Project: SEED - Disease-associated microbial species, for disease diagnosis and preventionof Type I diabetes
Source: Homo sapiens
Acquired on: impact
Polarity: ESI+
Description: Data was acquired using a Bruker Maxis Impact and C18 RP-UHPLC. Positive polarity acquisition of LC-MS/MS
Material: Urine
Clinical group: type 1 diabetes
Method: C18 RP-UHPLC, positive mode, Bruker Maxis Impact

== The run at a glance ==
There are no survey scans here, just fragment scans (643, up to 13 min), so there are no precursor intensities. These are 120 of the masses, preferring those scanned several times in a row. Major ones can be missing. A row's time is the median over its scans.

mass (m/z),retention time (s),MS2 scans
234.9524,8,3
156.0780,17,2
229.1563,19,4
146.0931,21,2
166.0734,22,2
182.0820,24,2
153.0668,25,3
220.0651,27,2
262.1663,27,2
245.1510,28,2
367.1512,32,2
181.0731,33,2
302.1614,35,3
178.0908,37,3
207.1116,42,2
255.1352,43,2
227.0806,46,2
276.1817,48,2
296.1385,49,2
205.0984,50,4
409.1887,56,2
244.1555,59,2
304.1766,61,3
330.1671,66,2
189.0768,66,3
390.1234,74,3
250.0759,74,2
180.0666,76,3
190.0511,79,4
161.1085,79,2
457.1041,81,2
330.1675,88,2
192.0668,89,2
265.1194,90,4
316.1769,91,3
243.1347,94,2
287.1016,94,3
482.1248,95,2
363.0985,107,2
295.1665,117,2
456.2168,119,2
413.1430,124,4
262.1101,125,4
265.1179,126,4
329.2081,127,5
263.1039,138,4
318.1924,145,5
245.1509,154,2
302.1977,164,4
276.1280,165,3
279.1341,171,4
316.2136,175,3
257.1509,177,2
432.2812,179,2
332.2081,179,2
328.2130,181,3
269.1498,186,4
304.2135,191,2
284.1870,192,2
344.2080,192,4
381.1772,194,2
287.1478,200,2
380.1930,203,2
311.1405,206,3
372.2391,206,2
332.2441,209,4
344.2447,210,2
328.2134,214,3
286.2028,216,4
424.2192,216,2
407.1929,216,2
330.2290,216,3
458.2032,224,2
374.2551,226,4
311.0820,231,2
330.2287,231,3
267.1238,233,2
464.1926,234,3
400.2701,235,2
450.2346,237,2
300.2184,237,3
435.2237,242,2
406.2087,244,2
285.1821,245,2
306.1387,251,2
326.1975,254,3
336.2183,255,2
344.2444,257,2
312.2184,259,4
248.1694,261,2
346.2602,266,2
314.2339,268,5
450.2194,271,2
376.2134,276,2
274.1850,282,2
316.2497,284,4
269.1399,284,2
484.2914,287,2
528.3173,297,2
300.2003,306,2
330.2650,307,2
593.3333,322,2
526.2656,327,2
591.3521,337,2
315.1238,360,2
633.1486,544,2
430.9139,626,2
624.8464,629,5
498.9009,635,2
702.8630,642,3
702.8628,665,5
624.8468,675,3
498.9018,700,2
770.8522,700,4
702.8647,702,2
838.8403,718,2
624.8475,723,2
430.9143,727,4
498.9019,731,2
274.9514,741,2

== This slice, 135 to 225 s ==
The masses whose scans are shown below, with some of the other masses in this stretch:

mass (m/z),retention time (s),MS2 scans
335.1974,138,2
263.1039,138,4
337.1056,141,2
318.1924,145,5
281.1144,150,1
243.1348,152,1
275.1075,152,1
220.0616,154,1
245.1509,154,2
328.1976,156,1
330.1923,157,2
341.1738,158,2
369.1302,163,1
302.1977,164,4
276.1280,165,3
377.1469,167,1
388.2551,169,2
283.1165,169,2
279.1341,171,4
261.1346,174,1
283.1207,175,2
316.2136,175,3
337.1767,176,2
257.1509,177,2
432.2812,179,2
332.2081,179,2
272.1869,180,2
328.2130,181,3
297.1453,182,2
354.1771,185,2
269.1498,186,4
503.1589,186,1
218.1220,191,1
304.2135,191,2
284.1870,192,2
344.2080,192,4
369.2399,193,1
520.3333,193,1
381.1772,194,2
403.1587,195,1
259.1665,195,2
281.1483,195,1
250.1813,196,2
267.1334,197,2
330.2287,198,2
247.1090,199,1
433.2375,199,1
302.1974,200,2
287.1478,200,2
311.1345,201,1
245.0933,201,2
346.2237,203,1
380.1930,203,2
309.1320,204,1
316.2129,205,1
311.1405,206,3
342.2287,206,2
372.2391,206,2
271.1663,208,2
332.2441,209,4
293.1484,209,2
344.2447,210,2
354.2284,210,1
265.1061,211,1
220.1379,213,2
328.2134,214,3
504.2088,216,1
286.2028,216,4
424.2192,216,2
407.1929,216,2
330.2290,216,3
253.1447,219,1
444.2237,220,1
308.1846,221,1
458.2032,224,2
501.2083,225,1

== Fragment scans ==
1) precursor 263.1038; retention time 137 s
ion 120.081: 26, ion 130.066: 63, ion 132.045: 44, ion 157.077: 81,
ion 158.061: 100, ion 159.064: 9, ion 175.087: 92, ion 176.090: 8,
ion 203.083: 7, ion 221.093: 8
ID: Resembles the [M+H]+ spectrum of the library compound (CC(=O)NC(Cc1c[nH]c2ccccc(=O)c12)C(=O)O, m/z 275.1026); the precursor differs by -C. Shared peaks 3, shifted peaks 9. Formula C13H14N2O4, [M+H]+. The formula is firmer than the structure.
Assigned peaks: m/z 120.081 C8H10N+; m/z 130.066 C9H8N+; m/z 157.077 C10H9N2+; m/z 158.061 C10H8NO+; m/z 175.087 C10H11N2O+

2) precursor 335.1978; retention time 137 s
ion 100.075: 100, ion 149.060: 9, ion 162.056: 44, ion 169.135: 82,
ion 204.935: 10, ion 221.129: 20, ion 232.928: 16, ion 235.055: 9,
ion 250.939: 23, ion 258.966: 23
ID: Ion formula C18H27N2O4+; adduct and structure open. Class: Benzene and substituted derivatives.
Assigned peaks: m/z 100.075 C5H10NO+; m/z 149.060 C9H9O2+; m/z 162.056 C9H8NO2+; m/z 169.135 C9H17N2O+; m/z 221.129 C12H17N2O2+

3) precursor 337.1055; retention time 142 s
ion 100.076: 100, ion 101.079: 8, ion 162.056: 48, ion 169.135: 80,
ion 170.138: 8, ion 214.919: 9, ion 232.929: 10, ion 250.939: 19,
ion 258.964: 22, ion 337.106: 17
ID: Tentative composition C18H18NaO5+. Another ion of the same compound would help confirm this. Much of the strong signal is not assigned to this ion.

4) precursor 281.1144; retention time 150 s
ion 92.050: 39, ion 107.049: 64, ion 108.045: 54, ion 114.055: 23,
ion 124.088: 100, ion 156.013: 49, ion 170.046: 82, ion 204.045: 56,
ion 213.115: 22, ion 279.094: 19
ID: Likely formula C13H16N2O5 ([M+H]+, ion C13H17N2O5+).
Structure candidates for C13H16N2O5 [M+H]+, most likely first: 5-amino-5-oxo-2-[(2-phenoxyacetyl)amino]pentanoic acid, NC(=O)CCC(NC(=O)COc1ccccc1)C(=O)O (in silico): 0.22; something else: 0.78
Assigned peaks: m/z 92.050 C6H6N+; m/z 107.049 C7H7O+; m/z 108.045 C6H6NO+; m/z 114.055 C5H8NO2+; m/z 170.046 C7H8NO4+

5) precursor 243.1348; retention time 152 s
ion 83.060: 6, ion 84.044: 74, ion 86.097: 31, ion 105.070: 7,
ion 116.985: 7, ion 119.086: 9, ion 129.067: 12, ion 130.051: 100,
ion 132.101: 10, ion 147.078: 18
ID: Likely formula C11H18N2O4 ([M+H]+, ion C11H19N2O4+). Class: Carboxylic acids and derivatives.
Structure candidates for C11H18N2O4 [M+H]+, most likely first: 5-amino-2-(hex-2-enoylamino)-5-oxopentanoic acid, CCCC=CC(=O)NC(CCC(N)=O)C(=O)O (in silico): 0.19; something else: 0.81
Assigned peaks: m/z 83.060 C4H7N2+; m/z 84.044 C4H6NO+; m/z 86.097 C5H12N+; m/z 105.070 C8H9+; m/z 119.086 C9H11+; m/z 129.067 C5H9N2O2+; m/z 130.051 C5H8NO3+

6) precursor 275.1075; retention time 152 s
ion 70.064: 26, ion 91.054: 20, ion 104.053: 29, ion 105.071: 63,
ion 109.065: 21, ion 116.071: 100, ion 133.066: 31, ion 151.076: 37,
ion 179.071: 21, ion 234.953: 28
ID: Likely formula C11H18N2O4S ([M+H]+, ion C11H19N2O4S+). A better scan would help confirm this.
Structure candidates for C11H18N2O4S [M+H]+, most likely first: CSCCC(NC=O)C(=O)N1CCCC1C(=O)O (in silico): 0.15; something else: 0.85
Assigned peaks: m/z 91.054 C7H7+; m/z 104.053 C4H10NS+; m/z 105.071 C8H9+; m/z 109.065 C7H9O+; m/z 116.071 C5H10NO2+; m/z 133.066 C9H9O+; m/z 151.076 C9H11O2+; m/z 179.071 C10H11O3+

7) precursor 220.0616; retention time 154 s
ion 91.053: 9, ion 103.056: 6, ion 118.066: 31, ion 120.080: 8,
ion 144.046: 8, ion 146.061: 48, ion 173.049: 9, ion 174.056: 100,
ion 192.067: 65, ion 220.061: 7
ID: Likely formula C11H9NO4 ([M+H]+, ion C11H10NO4+).
Structure candidates for C11H9NO4 [M+H]+, most likely first: 4-hydroxy-8-methoxyquinoline-2-carboxylic acid, COc1cccc2c(O)cc(C(=O)O)nc12: 0.40; 2-(8-hydroxy-4-oxo-1H-quinolin-2-yl)acetic acid, O=C(O)Cc1cc(=O)c2cccc(O)c2[nH]1: 0.04; something else: 0.56
Assigned peaks: m/z 91.053 C7H7+; m/z 118.066 C8H8N+; m/z 120.080 C8H10N+; m/z 146.061 C9H8NO+; m/z 174.056 C10H8NO2+; m/z 192.067 C10H10NO3+; m/z 220.061 C11H10NO4+ precursor

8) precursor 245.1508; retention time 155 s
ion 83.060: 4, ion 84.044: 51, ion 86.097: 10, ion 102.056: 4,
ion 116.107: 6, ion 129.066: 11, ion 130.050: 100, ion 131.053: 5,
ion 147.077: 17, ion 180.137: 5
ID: [M+H]+ of C11H20N2O4, probably hexanoylglutamine, CCCCCC(=O)NC(CCC(N)=O)C(=O)O. Class: Carboxylic acids and derivatives.
Structure candidates for C11H20N2O4 [M+H]+, most likely first: hexanoylglutamine, CCCCCC(=O)NC(CCC(N)=O)C(=O)O: 0.76; something else: 0.24
Assigned peaks: m/z 83.060 C4H7N2+; m/z 84.044 C4H6NO+; m/z 86.097 C5H12N+; m/z 102.056 C4H8NO2+; m/z 116.107 C6H14NO+; m/z 129.066 C5H9N2O2+; m/z 130.050 C5H8NO3+; m/z 147.077 C5H11N2O3+

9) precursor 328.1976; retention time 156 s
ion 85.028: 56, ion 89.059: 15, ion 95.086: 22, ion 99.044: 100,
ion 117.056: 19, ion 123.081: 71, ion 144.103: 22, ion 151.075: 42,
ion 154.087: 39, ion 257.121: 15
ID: By mass alone: 154.087 C8H12NO2+, 144.103 C7H14NO2+, 117.056 C5H9O3+, 95.086 C7H11+, 85.028 C4H5O2+. Tentative formulas, best first: C13H30NO8+, score 0.40; C17H30NO3S+, score 0.09.

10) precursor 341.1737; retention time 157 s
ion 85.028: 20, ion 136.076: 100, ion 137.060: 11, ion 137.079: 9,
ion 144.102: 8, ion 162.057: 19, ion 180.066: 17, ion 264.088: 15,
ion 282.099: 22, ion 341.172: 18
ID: Tentative composition C16H25N2O6+.
Assigned peaks: m/z 85.028 C4H5O2+; m/z 136.076 C8H10NO+; m/z 137.060 C8H9O2+; m/z 144.102 C7H14NO2+; m/z 162.057 C9H8NO2+; m/z 180.066 C9H10NO3+; m/z 264.088 C13H14NO5+; m/z 282.099 C13H16NO6+; m/z 341.172 C16H25N2O6+ precursor

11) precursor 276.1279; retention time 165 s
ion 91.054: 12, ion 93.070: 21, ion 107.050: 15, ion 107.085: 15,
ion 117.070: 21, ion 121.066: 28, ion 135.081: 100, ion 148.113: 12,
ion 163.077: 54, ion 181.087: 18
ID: Tentative composition C12H22NO4S+.
Assigned peaks: m/z 91.054 C7H7+; m/z 93.070 C7H9+; m/z 107.050 C7H7O+; m/z 107.085 C8H11+; m/z 117.070 C9H9+; m/z 121.066 C8H9O+; m/z 135.081 C9H11O+; m/z 163.077 C10H11O2+; m/z 181.087 C10H13O3+

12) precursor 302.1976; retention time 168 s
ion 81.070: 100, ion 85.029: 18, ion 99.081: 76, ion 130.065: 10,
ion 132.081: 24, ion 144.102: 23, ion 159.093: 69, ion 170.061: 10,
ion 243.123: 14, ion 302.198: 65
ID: Tentative composition C15H28NO5+. A better scan would help confirm this.
Assigned peaks: m/z 81.070 C6H9+; m/z 85.029 C4H5O2+; m/z 99.081 C6H11O+; m/z 130.065 C9H8N+; m/z 132.081 C9H10N+; m/z 144.102 C7H14NO2+; m/z 243.123 C12H19O5+; m/z 302.198 C15H28NO5+ precursor

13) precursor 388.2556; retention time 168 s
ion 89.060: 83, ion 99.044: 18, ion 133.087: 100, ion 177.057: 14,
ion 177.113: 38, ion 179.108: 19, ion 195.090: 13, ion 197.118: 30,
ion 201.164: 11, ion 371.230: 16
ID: [M+NH4]+ of C16H34O9, probably Octaethylene glycol, OCCOCCOCCOCCOCCOCCOCCOCCO.
Structure candidates for C16H34O9 [M+NH4]+, most likely first: Octaethylene glycol, OCCOCCOCCOCCOCCOCCOCCOCCO: 0.83; something else: 0.17
Assigned peaks: m/z 89.060 C4H9O2+; m/z 99.044 C5H7O2+; m/z 133.087 C6H13O3+; m/z 177.113 C8H17O4+; m/z 179.108 C11H15O2+; m/z 195.090 C10H13NO3+•; m/z 197.118 C11H17O3+; m/z 201.164 C15H21+; m/z 371.230 C16H35O9+

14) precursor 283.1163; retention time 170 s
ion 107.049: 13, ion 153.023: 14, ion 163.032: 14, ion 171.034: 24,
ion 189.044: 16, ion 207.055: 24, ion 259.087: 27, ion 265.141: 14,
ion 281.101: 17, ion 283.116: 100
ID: Unassigned.

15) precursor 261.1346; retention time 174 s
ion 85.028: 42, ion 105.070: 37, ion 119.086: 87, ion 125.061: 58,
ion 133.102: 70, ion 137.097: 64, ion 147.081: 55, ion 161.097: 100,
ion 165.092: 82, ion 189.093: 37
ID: Likely formula C12H20O6 ([M+H]+, ion C12H21O6+).
Assigned peaks: m/z 85.028 C4H5O2+; m/z 105.070 C8H9+; m/z 119.086 C9H11+; m/z 125.061 C7H9O2+; m/z 133.102 C10H13+; m/z 137.097 C9H13O+; m/z 147.081 C10H11O+; m/z 161.097 C11H13O+; m/z 165.092 C10H13O2+; m/z 189.093 C12H13O2+

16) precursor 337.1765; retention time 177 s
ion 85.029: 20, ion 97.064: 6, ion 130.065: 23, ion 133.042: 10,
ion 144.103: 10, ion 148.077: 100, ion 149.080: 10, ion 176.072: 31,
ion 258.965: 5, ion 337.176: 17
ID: Tentative composition C17H25N2O5+.
Structure candidates for C17H24N2O5 [M+H]+, most likely first: C[N+](C)(C)CC(CC(=O)[O-])OC(=O)CCC(=O)Nc1ccccc1 (in silico): 0.14; something else: 0.86
Assigned peaks: m/z 85.029 C4H5O2+; m/z 97.064 C6H9O+; m/z 130.065 C9H8N+; m/z 144.103 C7H14NO2+; m/z 148.077 C9H10NO+; m/z 176.072 C10H10NO2+; m/z 337.176 C17H25N2O5+ precursor

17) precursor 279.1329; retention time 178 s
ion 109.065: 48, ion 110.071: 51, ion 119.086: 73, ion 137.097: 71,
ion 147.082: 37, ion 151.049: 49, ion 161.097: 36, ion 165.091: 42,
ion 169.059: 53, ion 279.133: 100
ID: Likely formula C12H20N2O4 ([M+Na]+, ion C12H20N2NaO4+). Class: Carboxylic acids and derivatives. A better scan would help confirm this.
Structure candidates for C12H20N2O4 [M+Na]+, most likely first: 5-amino-2-(hept-2-enoylamino)-5-oxopentanoic acid, CCCCC=CC(=O)NC(CCC(N)=O)C(=O)O (in silico): 0.10; N(2)-[(2E)-3-methylhex-2-enoyl]-glutamine, CCCC(C)=CC(=O)NC(CCC(N)=O)C(=O)O: 0.03; something else: 0.87
Assigned peaks: m/z 109.065 C7H9O+; m/z 119.086 C9H11+; m/z 137.097 C9H13O+; m/z 147.082 C10H11O+; m/z 151.049 C5H8N2NaO2+; m/z 161.097 C11H13O+; m/z 165.091 C10H13O2+; m/z 169.059 C5H10N2NaO3+; m/z 279.133 C12H20N2NaO4+ precursor

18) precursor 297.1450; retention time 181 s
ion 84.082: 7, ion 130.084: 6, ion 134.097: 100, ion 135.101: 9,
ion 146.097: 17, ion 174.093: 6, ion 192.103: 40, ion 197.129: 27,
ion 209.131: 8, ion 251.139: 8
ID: Likely formula C14H20N2O5 ([M+H]+, ion C14H21N2O5+). Class: Carboxylic acids and derivatives.
Structure candidates for C14H20N2O5 [M+H]+, most likely first: CC(=O)NC(CCCCn1cccc1C(=O)CO)C(=O)O (in silico): 0.11; CC(=O)NC(CCCCn1c(C=O)ccc1CO)C(=O)O (in silico): 0.03; something else: 0.86
Assigned peaks: m/z 84.082 C5H10N+; m/z 134.097 C9H12N+; m/z 146.097 C10H12N+; m/z 174.093 C11H12NO+; m/z 192.103 C11H14NO2+; m/z 197.129 C10H17N2O2+; m/z 251.139 C13H19N2O3+

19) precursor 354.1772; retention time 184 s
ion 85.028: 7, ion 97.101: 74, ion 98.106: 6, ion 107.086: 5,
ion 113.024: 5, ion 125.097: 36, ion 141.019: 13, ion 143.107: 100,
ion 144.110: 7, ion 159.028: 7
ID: Likely formula C14H24O9 ([M+NH4]+, ion C14H28NO9+).
Assigned peaks: m/z 85.028 C4H5O2+; m/z 97.101 C7H13+; m/z 107.086 C8H11+; m/z 113.024 C5H5O3+; m/z 125.097 C8H13O+; m/z 141.019 C6H5O4+; m/z 143.107 C8H15O2+

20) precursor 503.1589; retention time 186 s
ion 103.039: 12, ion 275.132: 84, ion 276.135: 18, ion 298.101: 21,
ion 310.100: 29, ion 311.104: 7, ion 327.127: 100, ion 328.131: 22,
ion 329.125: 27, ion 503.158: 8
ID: Tentatively O=C(O)C1OC(Oc2cnc3c(c2)CCc2cc(Cl)ccc2C3=C2CCNCC2)C(O)C(O)C1O or a related isomer (C25H27ClN2O7, [M+H]+).
Assigned peaks: m/z 103.039 C4H7O3+; m/z 275.132 C16H20ClN2+; m/z 298.101 C18H17ClNO+; m/z 310.100 C19H17ClNO+; m/z 327.127 C19H20ClN2O+; m/z 503.158 C25H28ClN2O7+ precursor

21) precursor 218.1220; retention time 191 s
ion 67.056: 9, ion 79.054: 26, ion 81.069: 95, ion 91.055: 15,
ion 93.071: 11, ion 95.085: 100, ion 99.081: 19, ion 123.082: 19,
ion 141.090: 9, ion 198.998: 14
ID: Ion formula C10H20NO2S+; adduct and structure open.
Assigned peaks: m/z 79.054 C6H7+; m/z 81.069 C6H9+; m/z 91.055 C7H7+; m/z 93.071 C7H9+; m/z 95.085 C7H11+; m/z 99.081 C6H11O+; m/z 123.082 C8H11O+

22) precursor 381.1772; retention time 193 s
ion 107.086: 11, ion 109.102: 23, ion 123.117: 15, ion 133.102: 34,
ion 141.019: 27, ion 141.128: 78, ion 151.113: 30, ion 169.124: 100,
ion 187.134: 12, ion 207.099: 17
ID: Likely formula C16H28O10 ([M+H]+, ion C16H29O10+).
Assigned peaks: m/z 107.086 C8H11+; m/z 109.102 C8H13+; m/z 123.117 C9H15+; m/z 133.102 C10H13+; m/z 141.019 C6H5O4+; m/z 141.128 C9H17O+; m/z 151.113 C10H15O+; m/z 169.124 C10H17O2+; m/z 187.134 C10H19O3+

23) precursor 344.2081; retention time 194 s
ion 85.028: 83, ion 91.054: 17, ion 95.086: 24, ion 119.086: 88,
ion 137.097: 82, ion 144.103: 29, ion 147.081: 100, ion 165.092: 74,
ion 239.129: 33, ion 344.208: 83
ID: acylcarnitine; CAR 10:2;O2; C17H29NO6; [M+H]+.
Assigned peaks: m/z 85.028 C4H5O2+; m/z 91.054 C7H7+; m/z 95.086 C7H11+; m/z 119.086 C9H11+; m/z 137.097 C9H13O+; m/z 144.103 C7H14NO2+; m/z 147.081 C10H11O+; m/z 165.092 C10H13O2+; m/z 239.129 C13H19O4+; m/z 344.208 C17H30NO6+ precursor

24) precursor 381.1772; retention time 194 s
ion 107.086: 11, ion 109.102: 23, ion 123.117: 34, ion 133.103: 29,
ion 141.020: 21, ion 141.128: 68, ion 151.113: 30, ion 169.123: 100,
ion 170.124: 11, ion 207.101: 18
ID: Likely formula C16H28O10 ([M+H]+, ion C16H29O10+).
Assigned peaks: m/z 107.086 C8H11+; m/z 109.102 C8H13+; m/z 123.117 C9H15+; m/z 141.020 C6H5O4+; m/z 141.128 C9H17O+; m/z 151.113 C10H15O+; m/z 169.123 C10H17O2+

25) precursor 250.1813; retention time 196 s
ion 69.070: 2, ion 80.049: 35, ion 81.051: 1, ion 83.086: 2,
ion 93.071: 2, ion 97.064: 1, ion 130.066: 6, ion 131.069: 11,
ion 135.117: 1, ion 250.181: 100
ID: Ion formula C15H24NO2+; adduct and structure open.
Structure candidates for C15H24NO2 [M]+, most likely first: 10-pyridin-1-ium-1-yldecanoic acid, O=C(O)CCCCCCCCC[n+]1ccccc1: 0.24; something else: 0.76
Assigned peaks: m/z 69.070 C5H9+; m/z 80.049 C5H6N+; m/z 83.086 C6H11+; m/z 93.071 C7H9+; m/z 97.064 C6H9O+; m/z 130.066 C9H8N+; m/z 135.117 C10H15+; m/z 250.181 C15H24NO2+ precursor

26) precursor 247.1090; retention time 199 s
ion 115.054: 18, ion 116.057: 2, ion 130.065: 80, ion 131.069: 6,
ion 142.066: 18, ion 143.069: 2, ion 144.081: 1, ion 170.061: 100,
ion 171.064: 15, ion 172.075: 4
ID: Ion formula C13H15N2O3+; adduct and structure open.
Assigned peaks: m/z 115.054 C9H7+; m/z 130.065 C9H8N+; m/z 142.066 C10H8N+; m/z 170.061 C11H8NO+

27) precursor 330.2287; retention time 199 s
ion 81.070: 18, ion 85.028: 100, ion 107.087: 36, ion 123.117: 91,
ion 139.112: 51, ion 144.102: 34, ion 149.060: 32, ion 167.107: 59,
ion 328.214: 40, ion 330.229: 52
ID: CAR 10:1;O, C17H31NO5, [M+H]+; acylcarnitine by its class-specific fragments.
Assigned peaks: m/z 81.070 C6H9+; m/z 85.028 C4H5O2+; m/z 107.087 C8H11+; m/z 123.117 C9H15+; m/z 139.112 C9H15O+; m/z 144.102 C7H14NO2+; m/z 149.060 C9H9O2+; m/z 167.107 C10H15O2+; m/z 330.229 C17H32NO5+ precursor

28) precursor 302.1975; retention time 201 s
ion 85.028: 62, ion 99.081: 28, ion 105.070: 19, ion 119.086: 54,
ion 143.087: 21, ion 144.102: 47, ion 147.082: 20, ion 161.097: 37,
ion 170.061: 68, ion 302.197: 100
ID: Fragments are those of a acylcarnitine. Mass fits CAR 8:1;O, C15H27NO5, as [M+H]+.
Assigned peaks: m/z 85.028 C4H5O2+; m/z 99.081 C6H11O+; m/z 105.070 C8H9+; m/z 119.086 C9H11+; m/z 143.087 C11H11+; m/z 144.102 C7H14NO2+; m/z 161.097 C11H13O+; m/z 302.197 C15H28NO5+ precursor

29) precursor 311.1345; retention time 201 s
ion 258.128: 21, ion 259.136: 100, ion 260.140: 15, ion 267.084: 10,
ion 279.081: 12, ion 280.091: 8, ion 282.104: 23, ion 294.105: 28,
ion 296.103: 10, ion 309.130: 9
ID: [M+H]+ of C19H19ClN2, probably Desloratadine, Clc1ccc2c(c1)CCc1cccnc1C2=C1CCNCC1. Class: Benzazepines.
Structure candidates for C19H19ClN2 [M+H]+, most likely first: Desloratadine, Clc1ccc2c(c1)CCc1cccnc1C2=C1CCNCC1: 0.82; Clc1ccc2c(c1)CCc1ccncc1C2=C1CCNCC1: 0.04; something else: 0.14
Assigned peaks: m/z 259.136 C19H17N+•; m/z 267.084 C17H14ClN+•; m/z 279.081 C18H14ClN+•; m/z 280.091 C18H15ClN+; m/z 282.104 C18H17ClN+; m/z 294.105 C19H17ClN+

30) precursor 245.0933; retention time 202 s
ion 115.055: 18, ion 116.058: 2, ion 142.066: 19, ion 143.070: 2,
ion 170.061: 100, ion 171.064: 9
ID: Likely formula C13H12N2O3 ([M+H]+, ion C13H13N2O3+). Class: Carboxylic acids and derivatives.
Assigned peaks: m/z 115.055 C9H7+; m/z 142.066 C10H8N+; m/z 170.061 C11H8NO+

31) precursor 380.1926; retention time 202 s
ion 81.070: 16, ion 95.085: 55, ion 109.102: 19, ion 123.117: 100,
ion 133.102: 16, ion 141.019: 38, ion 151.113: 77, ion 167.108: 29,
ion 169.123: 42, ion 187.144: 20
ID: Likely formula C16H26O9 ([M+NH4]+, ion C16H30NO9+).
Assigned peaks: m/z 81.070 C6H9+; m/z 95.085 C7H11+; m/z 109.102 C8H13+; m/z 123.117 C9H15+; m/z 133.102 C10H13+; m/z 141.019 C6H5O4+; m/z 151.113 C10H15O+; m/z 167.108 C10H15O2+; m/z 169.123 C10H17O2+

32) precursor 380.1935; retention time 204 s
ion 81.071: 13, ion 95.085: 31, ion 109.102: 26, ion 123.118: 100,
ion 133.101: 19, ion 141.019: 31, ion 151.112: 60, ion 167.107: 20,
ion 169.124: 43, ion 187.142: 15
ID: Likely formula C16H26O9 ([M+NH4]+, ion C16H30NO9+).
Assigned peaks: m/z 81.071 C6H9+; m/z 95.085 C7H11+; m/z 109.102 C8H13+; m/z 123.118 C9H15+; m/z 133.101 C10H13+; m/z 141.019 C6H5O4+; m/z 151.112 C10H15O+; m/z 167.107 C10H15O2+; m/z 169.124 C10H17O2+

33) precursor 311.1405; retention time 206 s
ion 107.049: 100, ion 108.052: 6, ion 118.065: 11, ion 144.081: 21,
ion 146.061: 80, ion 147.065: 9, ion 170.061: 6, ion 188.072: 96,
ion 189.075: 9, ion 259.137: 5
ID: Level 3: C18H18N2O3 | [M+H]+ | O=C(O)C(Cc1c[nH]c2ccccc12)NCc1ccccc1O or isomer.
Assigned peaks: m/z 107.049 C7H7O+; m/z 118.065 C8H8N+; m/z 144.081 C10H10N+; m/z 146.061 C9H8NO+; m/z 170.061 C11H8NO+; m/z 188.072 C11H10NO2+

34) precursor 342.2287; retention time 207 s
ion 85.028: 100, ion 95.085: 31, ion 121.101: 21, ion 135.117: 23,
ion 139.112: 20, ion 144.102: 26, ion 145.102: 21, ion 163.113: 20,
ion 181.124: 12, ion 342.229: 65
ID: Lipid: CAR 11:2;O (C18H31NO5, [M+H]+).
Assigned peaks: m/z 85.028 C4H5O2+; m/z 95.085 C7H11+; m/z 121.101 C9H13+; m/z 135.117 C10H15+; m/z 139.112 C9H15O+; m/z 144.102 C7H14NO2+; m/z 145.102 C11H13+; m/z 163.113 C11H15O+; m/z 181.124 C11H17O2+; m/z 342.229 C18H32NO5+ precursor

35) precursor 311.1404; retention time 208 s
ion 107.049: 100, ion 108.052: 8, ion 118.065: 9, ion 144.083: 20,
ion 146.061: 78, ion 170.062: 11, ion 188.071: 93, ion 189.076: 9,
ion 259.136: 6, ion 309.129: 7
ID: C18H18N2O3, [M+H]+: O=C(O)C(Cc1c[nH]c2ccccc12)NCc1ccccc1O or an isomer (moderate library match).
Assigned peaks: m/z 107.049 C7H7O+; m/z 118.065 C8H8N+; m/z 146.061 C9H8NO+; m/z 188.071 C11H10NO2+

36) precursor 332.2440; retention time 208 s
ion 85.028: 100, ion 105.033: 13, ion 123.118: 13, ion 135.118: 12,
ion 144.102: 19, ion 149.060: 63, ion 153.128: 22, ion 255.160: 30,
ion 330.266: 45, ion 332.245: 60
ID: Fragments are those of a acylcarnitine. Mass fits CAR 10:0;O, C17H33NO5, as [M+H]+.
Assigned peaks: m/z 85.028 C4H5O2+; m/z 105.033 C7H5O+; m/z 123.118 C9H15+; m/z 135.118 C10H15+; m/z 144.102 C7H14NO2+; m/z 149.060 C9H9O2+; m/z 153.128 C10H17O+; m/z 255.160 C14H23O4+; m/z 332.245 C17H34NO5+ precursor

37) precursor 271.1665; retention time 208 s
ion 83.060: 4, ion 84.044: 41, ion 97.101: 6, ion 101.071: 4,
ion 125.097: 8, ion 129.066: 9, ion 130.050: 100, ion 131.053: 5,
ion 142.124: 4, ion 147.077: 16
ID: Likely formula C13H22N2O4 ([M+H]+, ion C13H23N2O4+). Class: Carboxylic acids and derivatives.
Assigned peaks: m/z 83.060 C4H7N2+; m/z 84.044 C4H6NO+; m/z 97.101 C7H13+; m/z 101.071 C4H9N2O+; m/z 125.097 C8H13O+; m/z 129.066 C5H9N2O2+; m/z 130.050 C5H8NO3+; m/z 142.124 C8H16NO+; m/z 147.077 C5H11N2O3+

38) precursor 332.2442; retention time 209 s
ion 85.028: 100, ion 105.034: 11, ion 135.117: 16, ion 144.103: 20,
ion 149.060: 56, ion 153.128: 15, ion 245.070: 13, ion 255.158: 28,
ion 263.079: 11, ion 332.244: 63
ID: acylcarnitine; CAR 10:0;O; C17H33NO5; [M+H]+.
Assigned peaks: m/z 85.028 C4H5O2+; m/z 105.034 C7H5O+; m/z 135.117 C10H15+; m/z 144.103 C7H14NO2+; m/z 149.060 C9H9O2+; m/z 153.128 C10H17O+; m/z 255.158 C14H23O4+; m/z 332.244 C17H34NO5+ precursor

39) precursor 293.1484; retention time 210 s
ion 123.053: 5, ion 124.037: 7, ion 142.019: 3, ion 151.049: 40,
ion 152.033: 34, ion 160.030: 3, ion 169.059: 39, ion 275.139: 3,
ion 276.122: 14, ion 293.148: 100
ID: Comes out with scan 37, and the two masses fit one molecule, C13H22N2O4, as [M+H]+ there and [M+Na]+ here. Tentatively the lipid FA 8:1 amide of glutamine (C13H22N2O4, [M+Na]+).
Assigned peaks: m/z 123.053 C4H8N2NaO+; m/z 124.037 C4H7NNaO2+; m/z 151.049 C5H8N2NaO2+; m/z 152.033 C5H7NNaO3+; m/z 169.059 C5H10N2NaO3+; m/z 275.139 C13H20N2NaO3+; m/z 276.122 C13H19NNaO4+; m/z 293.148 C13H22N2NaO4+ precursor

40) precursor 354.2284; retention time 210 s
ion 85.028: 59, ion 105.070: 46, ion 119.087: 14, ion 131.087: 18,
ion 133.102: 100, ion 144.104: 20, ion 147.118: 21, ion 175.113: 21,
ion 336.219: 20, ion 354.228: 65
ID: Comes out with scan 36, and the two masses fit one molecule, C17H33NO5, as [M+H]+ there and [M+Na]+ here. Probably CAR 10:0;O, C17H33NO5, as [M+Na]+. Another ion of the same compound would help confirm this.
Assigned peaks: m/z 85.028 C4H5O2+; m/z 105.070 C8H9+; m/z 119.087 C9H11+; m/z 131.087 C10H11+; m/z 133.102 C10H13+; m/z 144.104 C7H14NO2+; m/z 147.118 C11H15+; m/z 175.113 C12H15O+; m/z 354.228 C17H33NNaO5+ precursor

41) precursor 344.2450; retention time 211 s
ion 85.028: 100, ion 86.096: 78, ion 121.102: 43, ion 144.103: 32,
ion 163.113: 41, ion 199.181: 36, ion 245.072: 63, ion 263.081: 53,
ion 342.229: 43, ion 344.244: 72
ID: Fragments are those of a acylcarnitine. Mass fits CAR 11:1;O, C18H33NO5, as [M+H]+.
Assigned peaks: m/z 85.028 C4H5O2+; m/z 86.096 C5H12N+; m/z 121.102 C9H13+; m/z 144.103 C7H14NO2+; m/z 163.113 C11H15O+; m/z 344.244 C18H34NO5+ precursor

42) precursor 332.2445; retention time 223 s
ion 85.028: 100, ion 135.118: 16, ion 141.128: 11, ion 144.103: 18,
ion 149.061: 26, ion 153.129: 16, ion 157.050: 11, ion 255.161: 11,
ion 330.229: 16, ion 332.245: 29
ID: CAR 10:0;O, C17H33NO5, [M+H]+; acylcarnitine by its class-specific fragments.
Assigned peaks: m/z 85.028 C4H5O2+; m/z 135.118 C10H15+; m/z 141.128 C9H17O+; m/z 144.103 C7H14NO2+; m/z 149.061 C9H9O2+; m/z 153.129 C10H17O+; m/z 157.050 C7H9O4+; m/z 255.161 C14H23O4+; m/z 332.245 C17H34NO5+ precursor

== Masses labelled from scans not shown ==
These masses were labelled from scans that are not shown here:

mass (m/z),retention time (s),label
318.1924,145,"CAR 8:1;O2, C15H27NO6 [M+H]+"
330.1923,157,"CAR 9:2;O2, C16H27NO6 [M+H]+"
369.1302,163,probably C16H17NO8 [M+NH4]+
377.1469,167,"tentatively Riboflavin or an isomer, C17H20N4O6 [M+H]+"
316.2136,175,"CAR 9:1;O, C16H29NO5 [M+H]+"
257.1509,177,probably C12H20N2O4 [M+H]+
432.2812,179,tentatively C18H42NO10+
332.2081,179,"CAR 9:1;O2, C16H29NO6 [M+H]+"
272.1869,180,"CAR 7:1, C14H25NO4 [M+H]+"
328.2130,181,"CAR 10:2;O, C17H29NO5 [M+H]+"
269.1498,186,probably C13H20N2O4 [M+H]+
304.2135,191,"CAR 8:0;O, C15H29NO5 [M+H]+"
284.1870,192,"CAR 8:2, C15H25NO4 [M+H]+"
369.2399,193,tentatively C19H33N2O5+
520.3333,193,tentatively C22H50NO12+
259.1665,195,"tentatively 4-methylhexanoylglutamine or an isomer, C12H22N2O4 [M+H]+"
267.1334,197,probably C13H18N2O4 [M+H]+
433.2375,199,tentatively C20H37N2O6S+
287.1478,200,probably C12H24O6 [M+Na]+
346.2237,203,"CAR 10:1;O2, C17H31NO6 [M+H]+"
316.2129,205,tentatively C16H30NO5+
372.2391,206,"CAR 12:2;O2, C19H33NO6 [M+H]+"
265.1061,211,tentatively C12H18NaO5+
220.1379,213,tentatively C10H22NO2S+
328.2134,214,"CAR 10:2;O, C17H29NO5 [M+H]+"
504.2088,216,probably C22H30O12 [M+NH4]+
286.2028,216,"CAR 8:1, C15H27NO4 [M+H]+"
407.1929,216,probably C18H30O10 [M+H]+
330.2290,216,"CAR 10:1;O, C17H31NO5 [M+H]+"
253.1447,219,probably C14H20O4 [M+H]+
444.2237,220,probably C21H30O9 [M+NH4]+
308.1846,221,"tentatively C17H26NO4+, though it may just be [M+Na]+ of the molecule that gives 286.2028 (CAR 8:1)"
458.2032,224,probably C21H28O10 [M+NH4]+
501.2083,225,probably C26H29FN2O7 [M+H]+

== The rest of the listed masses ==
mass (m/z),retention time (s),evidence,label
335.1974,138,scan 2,C18H27N2O4+
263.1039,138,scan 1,probably C13H14N2O4 [M+H]+
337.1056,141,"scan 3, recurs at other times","tentatively C18H18NaO5+ (the spectrum may be mixed) (perhaps background, or a peak's tail)"
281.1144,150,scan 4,probably C13H16N2O5 [M+H]+
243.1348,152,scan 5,probably C11H18N2O4 [M+H]+
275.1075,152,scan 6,probably C11H18N2O4S [M+H]+
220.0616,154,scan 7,probably C11H9NO4 [M+H]+
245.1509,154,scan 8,"likely hexanoylglutamine, C11H20N2O4 [M+H]+"
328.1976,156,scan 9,unassigned
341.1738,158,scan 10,tentatively C16H25N2O6+
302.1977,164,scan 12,tentatively C15H28NO5+
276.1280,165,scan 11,tentatively C12H22NO4S+
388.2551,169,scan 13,"likely Octaethylene glycol, C16H34O9 [M+NH4]+, usually a lab contaminant"
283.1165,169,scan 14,unassigned
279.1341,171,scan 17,probably C12H20N2O4 [M+Na]+
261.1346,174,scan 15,probably C12H20O6 [M+H]+
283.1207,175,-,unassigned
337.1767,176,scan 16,tentatively C17H25N2O5+
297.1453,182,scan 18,probably C14H20N2O5 [M+H]+
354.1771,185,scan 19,probably C14H24O9 [M+NH4]+
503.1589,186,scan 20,"tentatively O=C(O)C1OC(Oc2cnc3c(c2)CCc2cc(Cl)ccc2C3=C2CCNCC2)C(O)C(O)C1O or an isomer, C25H27ClN2O7 [M+H]+"
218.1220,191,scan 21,C10H20NO2S+
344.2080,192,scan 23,"CAR 10:2;O2, C17H29NO6 [M+H]+"
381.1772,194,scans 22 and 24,probably C16H28O10 [M+H]+
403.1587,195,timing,probably [M+Na]+ of the molecule that gives 381.1772 (C16H28O10)
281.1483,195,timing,probably [M+Na]+ of the molecule that gives 259.1665 (tentatively 4-methylhexanoylglutamine or an isomer)
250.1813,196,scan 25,C15H24NO2+
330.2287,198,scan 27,"CAR 10:1;O, C17H31NO5 [M+H]+"
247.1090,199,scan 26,C13H15N2O3+
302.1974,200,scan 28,"CAR 8:1;O, C15H27NO5 [M+H]+"
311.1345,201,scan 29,"likely Desloratadine, C19H19ClN2 [M+H]+"
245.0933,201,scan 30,probably C13H12N2O3 [M+H]+
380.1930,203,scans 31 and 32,probably C16H26O9 [M+NH4]+
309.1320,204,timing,probably [M+2Na-H]+ of the molecule that gives 287.1478 (C12H24O6)
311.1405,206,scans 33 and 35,"tentatively O=C(O)C(Cc1c[nH]c2ccccc12)NCc1ccccc1O or an isomer, C18H18N2O3 [M+H]+"
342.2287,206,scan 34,"CAR 11:2;O, C18H31NO5 [M+H]+"
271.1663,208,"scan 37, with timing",probably [M+H]+ of the molecule that gives 293.1484 (tentatively FA 8:1 amide of glutamine)
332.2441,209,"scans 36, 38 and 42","CAR 10:0;O, C17H33NO5 [M+H]+"
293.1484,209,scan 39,"tentatively FA 8:1 amide of glutamine, C13H22N2O4 [M+Na]+"
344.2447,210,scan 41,"CAR 11:1;O, C18H33NO5 [M+H]+"
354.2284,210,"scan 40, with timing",probably [M+Na]+ of the molecule that gives 332.2441 (CAR 10:0;O)
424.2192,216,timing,probably [M+NH4]+ of the molecule that gives 407.1929 (C18H30O10)

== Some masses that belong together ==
- At 194 s, 2 masses probably come from one molecule, C16H28O10: 381.1772 [M+H]+ and 403.1587 [M+Na]+.
- At 195 s, 2 masses probably come from one molecule, tentatively 4-methylhexanoylglutamine or an isomer (C12H22N2O4): 259.1665 [M+H]+ and 281.1483 [M+Na]+.
- At 200 s, 2 masses probably come from one molecule, C12H24O6: 287.1478 [M+Na]+ and 309.1320 [M+2Na-H]+.
- At 209 s, 2 masses probably come from one molecule, CAR 10:0;O (C17H33NO5): 332.2441 [M+H]+ and 354.2284 [M+Na]+.
- At 209 s, 2 masses probably come from one molecule, tentatively FA 8:1 amide of glutamine (C13H22N2O4): 293.1484 [M+Na]+ and 271.1663 [M+H]+.
- At 216 s, 2 masses probably come from one molecule, C18H30O10: 407.1929 [M+H]+ and 424.2192 [M+NH4]+.